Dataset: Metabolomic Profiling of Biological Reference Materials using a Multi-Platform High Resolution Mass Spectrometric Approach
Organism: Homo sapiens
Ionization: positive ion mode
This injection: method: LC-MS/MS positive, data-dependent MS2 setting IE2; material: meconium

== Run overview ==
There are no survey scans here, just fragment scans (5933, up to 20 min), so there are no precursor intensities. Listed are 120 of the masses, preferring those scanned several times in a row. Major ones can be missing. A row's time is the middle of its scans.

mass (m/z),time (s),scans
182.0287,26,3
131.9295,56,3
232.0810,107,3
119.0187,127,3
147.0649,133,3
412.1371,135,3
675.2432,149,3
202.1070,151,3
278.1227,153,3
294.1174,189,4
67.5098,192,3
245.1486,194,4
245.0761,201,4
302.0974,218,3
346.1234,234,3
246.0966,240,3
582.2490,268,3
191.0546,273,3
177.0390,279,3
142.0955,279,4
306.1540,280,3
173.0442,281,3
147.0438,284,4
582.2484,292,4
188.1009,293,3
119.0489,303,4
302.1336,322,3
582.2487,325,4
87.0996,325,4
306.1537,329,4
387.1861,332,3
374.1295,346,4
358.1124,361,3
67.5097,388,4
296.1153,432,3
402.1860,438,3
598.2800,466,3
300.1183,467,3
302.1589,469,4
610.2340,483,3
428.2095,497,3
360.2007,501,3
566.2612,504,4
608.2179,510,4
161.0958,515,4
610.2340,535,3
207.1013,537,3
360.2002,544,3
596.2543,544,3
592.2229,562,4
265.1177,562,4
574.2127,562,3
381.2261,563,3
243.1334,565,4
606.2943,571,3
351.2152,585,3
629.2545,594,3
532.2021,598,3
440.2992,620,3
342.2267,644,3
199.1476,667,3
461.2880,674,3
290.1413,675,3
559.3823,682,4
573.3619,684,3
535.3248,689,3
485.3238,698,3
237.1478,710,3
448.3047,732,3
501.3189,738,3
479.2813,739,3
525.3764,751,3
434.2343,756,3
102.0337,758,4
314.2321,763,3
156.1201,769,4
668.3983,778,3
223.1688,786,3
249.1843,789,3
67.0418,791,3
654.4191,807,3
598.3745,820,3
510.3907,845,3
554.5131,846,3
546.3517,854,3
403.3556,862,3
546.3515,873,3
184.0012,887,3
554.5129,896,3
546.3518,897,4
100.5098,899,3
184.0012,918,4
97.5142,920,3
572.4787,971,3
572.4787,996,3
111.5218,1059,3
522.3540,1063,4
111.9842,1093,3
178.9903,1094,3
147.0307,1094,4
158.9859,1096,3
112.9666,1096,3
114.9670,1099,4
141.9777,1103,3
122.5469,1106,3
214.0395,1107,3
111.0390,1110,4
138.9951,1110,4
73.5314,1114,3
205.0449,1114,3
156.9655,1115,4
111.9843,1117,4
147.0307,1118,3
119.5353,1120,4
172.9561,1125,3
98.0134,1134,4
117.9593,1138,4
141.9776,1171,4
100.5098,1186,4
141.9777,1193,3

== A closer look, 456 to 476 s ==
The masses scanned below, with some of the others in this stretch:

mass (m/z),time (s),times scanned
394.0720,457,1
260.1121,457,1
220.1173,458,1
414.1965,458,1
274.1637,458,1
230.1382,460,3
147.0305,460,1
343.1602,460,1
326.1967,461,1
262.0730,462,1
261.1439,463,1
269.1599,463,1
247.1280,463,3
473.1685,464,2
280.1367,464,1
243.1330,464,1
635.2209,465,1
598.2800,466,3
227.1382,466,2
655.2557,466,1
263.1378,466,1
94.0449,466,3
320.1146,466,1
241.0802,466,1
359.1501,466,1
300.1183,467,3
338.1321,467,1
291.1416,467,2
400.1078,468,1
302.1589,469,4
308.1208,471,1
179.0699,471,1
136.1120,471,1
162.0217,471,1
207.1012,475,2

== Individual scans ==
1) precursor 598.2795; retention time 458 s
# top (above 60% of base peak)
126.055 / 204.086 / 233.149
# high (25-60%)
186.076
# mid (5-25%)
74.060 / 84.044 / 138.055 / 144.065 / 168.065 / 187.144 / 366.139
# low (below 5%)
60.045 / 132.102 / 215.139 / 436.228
Ion C24H44N3O14+, likely [M+H]+ of C24H43N3O14; structure open.
Peak formulas, by exact mass: m/z 60.045 C2H6NO+; m/z 74.060 C3H8NO+; m/z 84.044 C4H6NO+; m/z 126.055 C6H8NO2+; m/z 132.102 C6H14NO2+; m/z 138.055 C7H8NO2+; m/z 144.065 C6H10NO3+; m/z 168.065 C8H10NO3+; m/z 186.076 C8H12NO4+; m/z 187.144 C9H19N2O2+; m/z 204.086 C8H14NO5+; m/z 215.139 C10H19N2O3+; m/z 233.149 C10H21N2O4+; m/z 366.139 C14H24NO10+
Candidates for C24H43N3O14 [M+H]+, with the chance of each: CCC(C)C(NC(=O)C(N)C(C)OC1OC(CO)C(O)C(OC2OC(CO)C(O)C(O)C2O)C1NC(C)=O)C(=O)O (in silico): 8%; CC(=O)NC1C(OC(C)C(N)C(=O)NC(CC(C)C)C(=O)O)OC(CO)C(O)C1OC1OC(CO)C(O)C(O)C1O (in silico): 4%; other: 88%

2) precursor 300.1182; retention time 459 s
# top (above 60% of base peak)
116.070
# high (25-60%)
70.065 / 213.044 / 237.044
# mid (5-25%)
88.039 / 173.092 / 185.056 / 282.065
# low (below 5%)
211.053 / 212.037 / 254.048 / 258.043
Ion C12H18N3O6+, likely [M+H]+ of C12H17N3O6; structure open.
Peak formulas, by exact mass: m/z 70.065 C4H8N+; m/z 88.039 C3H6NO2+; m/z 116.070 C5H10NO2+; m/z 173.092 C7H13N2O3+; m/z 185.056 C7H9N2O4+

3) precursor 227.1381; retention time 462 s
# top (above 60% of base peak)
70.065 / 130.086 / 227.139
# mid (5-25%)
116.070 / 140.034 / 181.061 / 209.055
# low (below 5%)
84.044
Ion C11H19N2O3+, likely [M+H]+ of C11H18N2O3; structure open. Class: Carboxylic acids and derivatives.
Peak formulas, by exact mass: m/z 70.065 C4H8N+; m/z 116.070 C5H10NO2+; m/z 130.086 C6H12NO2+ (loss of C5H7NO); m/z 140.034 C6H6NO3+ (loss of C5H13N); m/z 227.139 precursor

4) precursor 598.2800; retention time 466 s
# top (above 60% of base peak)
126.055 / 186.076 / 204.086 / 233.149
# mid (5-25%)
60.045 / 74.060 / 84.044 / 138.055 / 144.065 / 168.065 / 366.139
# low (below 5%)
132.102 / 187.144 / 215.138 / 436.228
Ion C24H44N3O14+, likely [M+H]+ of C24H43N3O14; structure open.
Peak formulas, by exact mass: m/z 60.045 C2H6NO+; m/z 74.060 C3H8NO+; m/z 84.044 C4H6NO+; m/z 126.055 C6H8NO2+; m/z 132.102 C6H14NO2+; m/z 138.055 C7H8NO2+; m/z 144.065 C6H10NO3+; m/z 168.065 C8H10NO3+; m/z 186.076 C8H12NO4+; m/z 204.086 C8H14NO5+; m/z 215.138 C10H19N2O3+; m/z 233.149 C10H21N2O4+; m/z 366.139 C14H24NO10+; m/z 436.228 C18H34N3O9+
Candidates for C24H43N3O14 [M+H]+, with the chance of each: CCC(C)C(NC(=O)C(N)C(C)OC1OC(CO)C(O)C(OC2OC(CO)C(O)C(O)C2O)C1NC(C)=O)C(=O)O (in silico): 8%; CC(=O)NC1C(OC(C)C(N)C(=O)NC(CC(C)C)C(=O)O)OC(CO)C(O)C1OC1OC(CO)C(O)C(O)C1O (in silico): 4%; other: 88%

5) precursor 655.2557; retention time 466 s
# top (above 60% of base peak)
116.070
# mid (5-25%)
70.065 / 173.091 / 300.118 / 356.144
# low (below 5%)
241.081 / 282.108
Low-mass fragments fit 173.091 C7H13N2O3+, 116.070 C5H10NO2+, 70.065 C4H8N+. No confident formula. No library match.

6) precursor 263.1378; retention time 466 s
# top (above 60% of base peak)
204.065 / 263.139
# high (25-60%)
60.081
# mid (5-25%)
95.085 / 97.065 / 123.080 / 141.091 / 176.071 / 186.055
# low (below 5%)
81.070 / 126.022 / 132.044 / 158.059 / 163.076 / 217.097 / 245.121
Ion formula C14H19N2O3+; adduct and structure open.
Peak formulas, by exact mass: m/z 60.081 C3H10N+; m/z 81.070 C6H9+; m/z 95.085 C7H11+; m/z 97.065 C6H9O+; m/z 123.080 C8H11O+; m/z 132.044 C8H6NO+; m/z 141.091 C8H13O2+; m/z 176.071 C10H10NO2+ (loss of C4H9NO); m/z 186.055 C11H8NO2+; m/z 204.065 C11H10NO3+ (loss of C3H9N); m/z 217.097 C12H13N2O2+ (loss of C2H6O); m/z 263.139 precursor
Candidates for C14H18N2O3 [M]+, with the chance of each: C[N+](C)(C)C(Cc1c[nH]c2ccc(O)cc12)C(=O)[O-]: 10%; other: 90%

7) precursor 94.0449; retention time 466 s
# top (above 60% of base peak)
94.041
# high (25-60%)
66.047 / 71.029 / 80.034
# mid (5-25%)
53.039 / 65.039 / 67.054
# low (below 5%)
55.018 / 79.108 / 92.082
No confident formula. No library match.

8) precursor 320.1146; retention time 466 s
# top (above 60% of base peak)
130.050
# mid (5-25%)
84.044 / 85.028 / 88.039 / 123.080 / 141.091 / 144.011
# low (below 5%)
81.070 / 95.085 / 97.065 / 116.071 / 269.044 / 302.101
Ranked ion formulas (unconfirmed): C13H22NO6S+, score 0.77. Top candidate: [M+H]+ of C13H21NO6S. Under C13H22NO6S+: fragment formulas: 144.011 C5H6NO2S+, 141.091 C8H13O2+, 130.050 C5H8NO3+, 123.080 C8H11O+, 116.071 C5H10NO2+, 95.085 C7H11+, 88.039 C3H6NO2+, 85.028 C4H5O2+, 84.044 C4H6NO+. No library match.

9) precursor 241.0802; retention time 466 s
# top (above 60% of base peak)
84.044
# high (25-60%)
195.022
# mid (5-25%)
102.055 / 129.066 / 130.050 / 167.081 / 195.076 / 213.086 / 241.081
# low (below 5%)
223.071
Ion formula C10H13N2O5+; adduct and structure open. Class: Carboxylic acids and derivatives.
Peak formulas, by exact mass: m/z 84.044 C4H6NO+; m/z 102.055 C4H8NO2+; m/z 129.066 C5H9N2O2+; m/z 130.050 C5H8NO3+; m/z 167.081 C8H11N2O2+ (loss of C2H2O3); m/z 195.076 C9H11N2O3+ (loss of CH2O2); m/z 213.086 C9H13N2O4+ (loss of CO); m/z 241.081 precursor
Candidates for C10H14N2O6 [M+H-H2O]+, with the chance of each: PyroGlu-Glu, O=C(O)CCC(NC(=O)C1CCC(=O)N1)C(=O)O: 21%; O=C(O)CCC1N=C(O)C(CCC(=O)O)N=C1O: 4%; NC(CCC(=O)O)C(=O)N1C(=O)CCC1C(=O)O (in silico): 3%; other: 72%

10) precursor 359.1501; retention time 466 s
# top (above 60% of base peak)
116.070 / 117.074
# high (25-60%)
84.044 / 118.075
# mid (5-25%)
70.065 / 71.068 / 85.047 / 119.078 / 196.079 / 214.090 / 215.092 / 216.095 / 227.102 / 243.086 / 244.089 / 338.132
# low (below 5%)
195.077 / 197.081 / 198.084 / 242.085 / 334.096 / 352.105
Low-mass fragments fit 116.070 C5H10NO2+, 84.044 C4H6NO+, 70.065 C4H8N+. No confident formula. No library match.

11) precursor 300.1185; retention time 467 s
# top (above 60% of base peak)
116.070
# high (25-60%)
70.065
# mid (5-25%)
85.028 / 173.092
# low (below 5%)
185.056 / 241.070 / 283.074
Ion formula C12H18N3O6+; adduct and structure open.
Peak formulas, by exact mass: m/z 70.065 C4H8N+; m/z 85.028 C4H5O2+; m/z 116.070 C5H10NO2+; m/z 173.092 C7H13N2O3+; m/z 185.056 C7H9N2O4+

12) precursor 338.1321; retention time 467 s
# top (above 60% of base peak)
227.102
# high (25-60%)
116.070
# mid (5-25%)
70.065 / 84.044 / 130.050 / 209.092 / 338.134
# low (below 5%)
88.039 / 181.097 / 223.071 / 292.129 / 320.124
Ion formula C15H20N3O6+; adduct and structure open.
Peak formulas, by exact mass: m/z 70.065 C4H8N+; m/z 84.044 C4H6NO+; m/z 116.070 C5H10NO2+; m/z 130.050 C5H8NO3+; m/z 209.092 C10H13N2O3+; m/z 227.102 C10H15N2O4+; m/z 292.129 C14H18N3O4+ (loss of CH2O2); m/z 338.134 precursor

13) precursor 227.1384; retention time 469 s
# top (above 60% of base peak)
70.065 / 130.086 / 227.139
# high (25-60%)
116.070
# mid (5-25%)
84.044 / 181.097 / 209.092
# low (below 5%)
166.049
Ion C11H19N2O3+, likely [M+H]+ of C11H18N2O3; structure open.
Peak formulas, by exact mass: m/z 70.065 C4H8N+; m/z 84.044 C4H6NO+; m/z 116.070 C5H10NO2+; m/z 130.086 C6H12NO2+ (loss of C5H7NO); m/z 181.097 C9H13N2O2+ (loss of C2H6O); m/z 227.139 precursor

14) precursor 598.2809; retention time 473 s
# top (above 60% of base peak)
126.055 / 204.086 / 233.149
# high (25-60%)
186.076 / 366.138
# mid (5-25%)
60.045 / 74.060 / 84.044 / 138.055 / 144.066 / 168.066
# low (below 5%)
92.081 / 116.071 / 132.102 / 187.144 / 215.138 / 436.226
Ion C24H44N3O14+, likely [M+H]+ of C24H43N3O14; structure open.
Peak formulas, by exact mass: m/z 60.045 C2H6NO+; m/z 74.060 C3H8NO+; m/z 84.044 C4H6NO+; m/z 116.071 C5H10NO2+; m/z 126.055 C6H8NO2+; m/z 132.102 C6H14NO2+; m/z 138.055 C7H8NO2+; m/z 144.066 C6H10NO3+; m/z 168.066 C8H10NO3+; m/z 186.076 C8H12NO4+; m/z 204.086 C8H14NO5+; m/z 215.138 C10H19N2O3+; m/z 233.149 C10H21N2O4+; m/z 366.138 C14H24NO10+
Candidates for C24H43N3O14 [M+H]+, with the chance of each: CCC(C)C(NC(=O)C(N)C(C)OC1OC(CO)C(O)C(OC2OC(CO)C(O)C(O)C2O)C1NC(C)=O)C(=O)O (in silico): 8%; CC(=O)NC1C(OC(C)C(N)C(=O)NC(CC(C)C)C(=O)O)OC(CO)C(O)C1OC1OC(CO)C(O)C(O)C1O (in silico): 4%; other: 88%

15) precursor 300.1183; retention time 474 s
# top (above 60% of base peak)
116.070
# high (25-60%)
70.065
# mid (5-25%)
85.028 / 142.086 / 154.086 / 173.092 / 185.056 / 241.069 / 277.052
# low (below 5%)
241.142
Ion C12H18N3O6+, likely [M+H]+ of C12H17N3O6; structure open.
Peak formulas, by exact mass: m/z 70.065 C4H8N+; m/z 85.028 C4H5O2+; m/z 116.070 C5H10NO2+; m/z 142.086 C7H12NO2+; m/z 154.086 C8H12NO2+; m/z 173.092 C7H13N2O3+; m/z 185.056 C7H9N2O4+

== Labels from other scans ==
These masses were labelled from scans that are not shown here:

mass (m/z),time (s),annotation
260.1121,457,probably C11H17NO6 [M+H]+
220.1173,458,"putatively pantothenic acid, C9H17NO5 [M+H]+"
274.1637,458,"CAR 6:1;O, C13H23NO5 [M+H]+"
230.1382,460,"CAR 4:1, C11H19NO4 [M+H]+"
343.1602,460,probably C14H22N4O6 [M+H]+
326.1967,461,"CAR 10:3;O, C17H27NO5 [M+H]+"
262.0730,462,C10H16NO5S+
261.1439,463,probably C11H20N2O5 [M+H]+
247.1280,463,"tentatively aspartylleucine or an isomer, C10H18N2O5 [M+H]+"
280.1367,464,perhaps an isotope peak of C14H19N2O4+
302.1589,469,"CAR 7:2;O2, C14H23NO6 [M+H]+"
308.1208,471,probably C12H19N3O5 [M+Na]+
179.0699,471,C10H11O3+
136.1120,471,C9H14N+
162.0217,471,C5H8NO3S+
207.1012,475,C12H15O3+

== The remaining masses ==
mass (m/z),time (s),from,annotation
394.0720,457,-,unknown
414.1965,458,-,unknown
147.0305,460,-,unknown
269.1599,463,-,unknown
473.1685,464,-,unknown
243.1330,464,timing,probably [M+H-H2O]+ of the molecule that gives 261.1439 (C11H20N2O5)
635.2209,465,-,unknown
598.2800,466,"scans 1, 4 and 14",probably C24H43N3O14 [M+H]+
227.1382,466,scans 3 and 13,probably C11H18N2O3 [M+H]+
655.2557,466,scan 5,unknown
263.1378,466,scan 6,C14H19N2O3+
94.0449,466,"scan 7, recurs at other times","unknown (perhaps background, or a peak's tail)"
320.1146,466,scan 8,unknown
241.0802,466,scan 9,C10H13N2O5+
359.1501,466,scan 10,unknown
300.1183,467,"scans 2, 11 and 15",probably C12H17N3O6 [M+H]+
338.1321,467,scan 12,C15H20N3O6+
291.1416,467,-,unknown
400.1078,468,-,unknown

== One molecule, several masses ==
- At 463 s, 2 masses probably come from one molecule, C11H20N2O5: 261.1439 [M+H]+ and 243.1330 [M+H-H2O]+.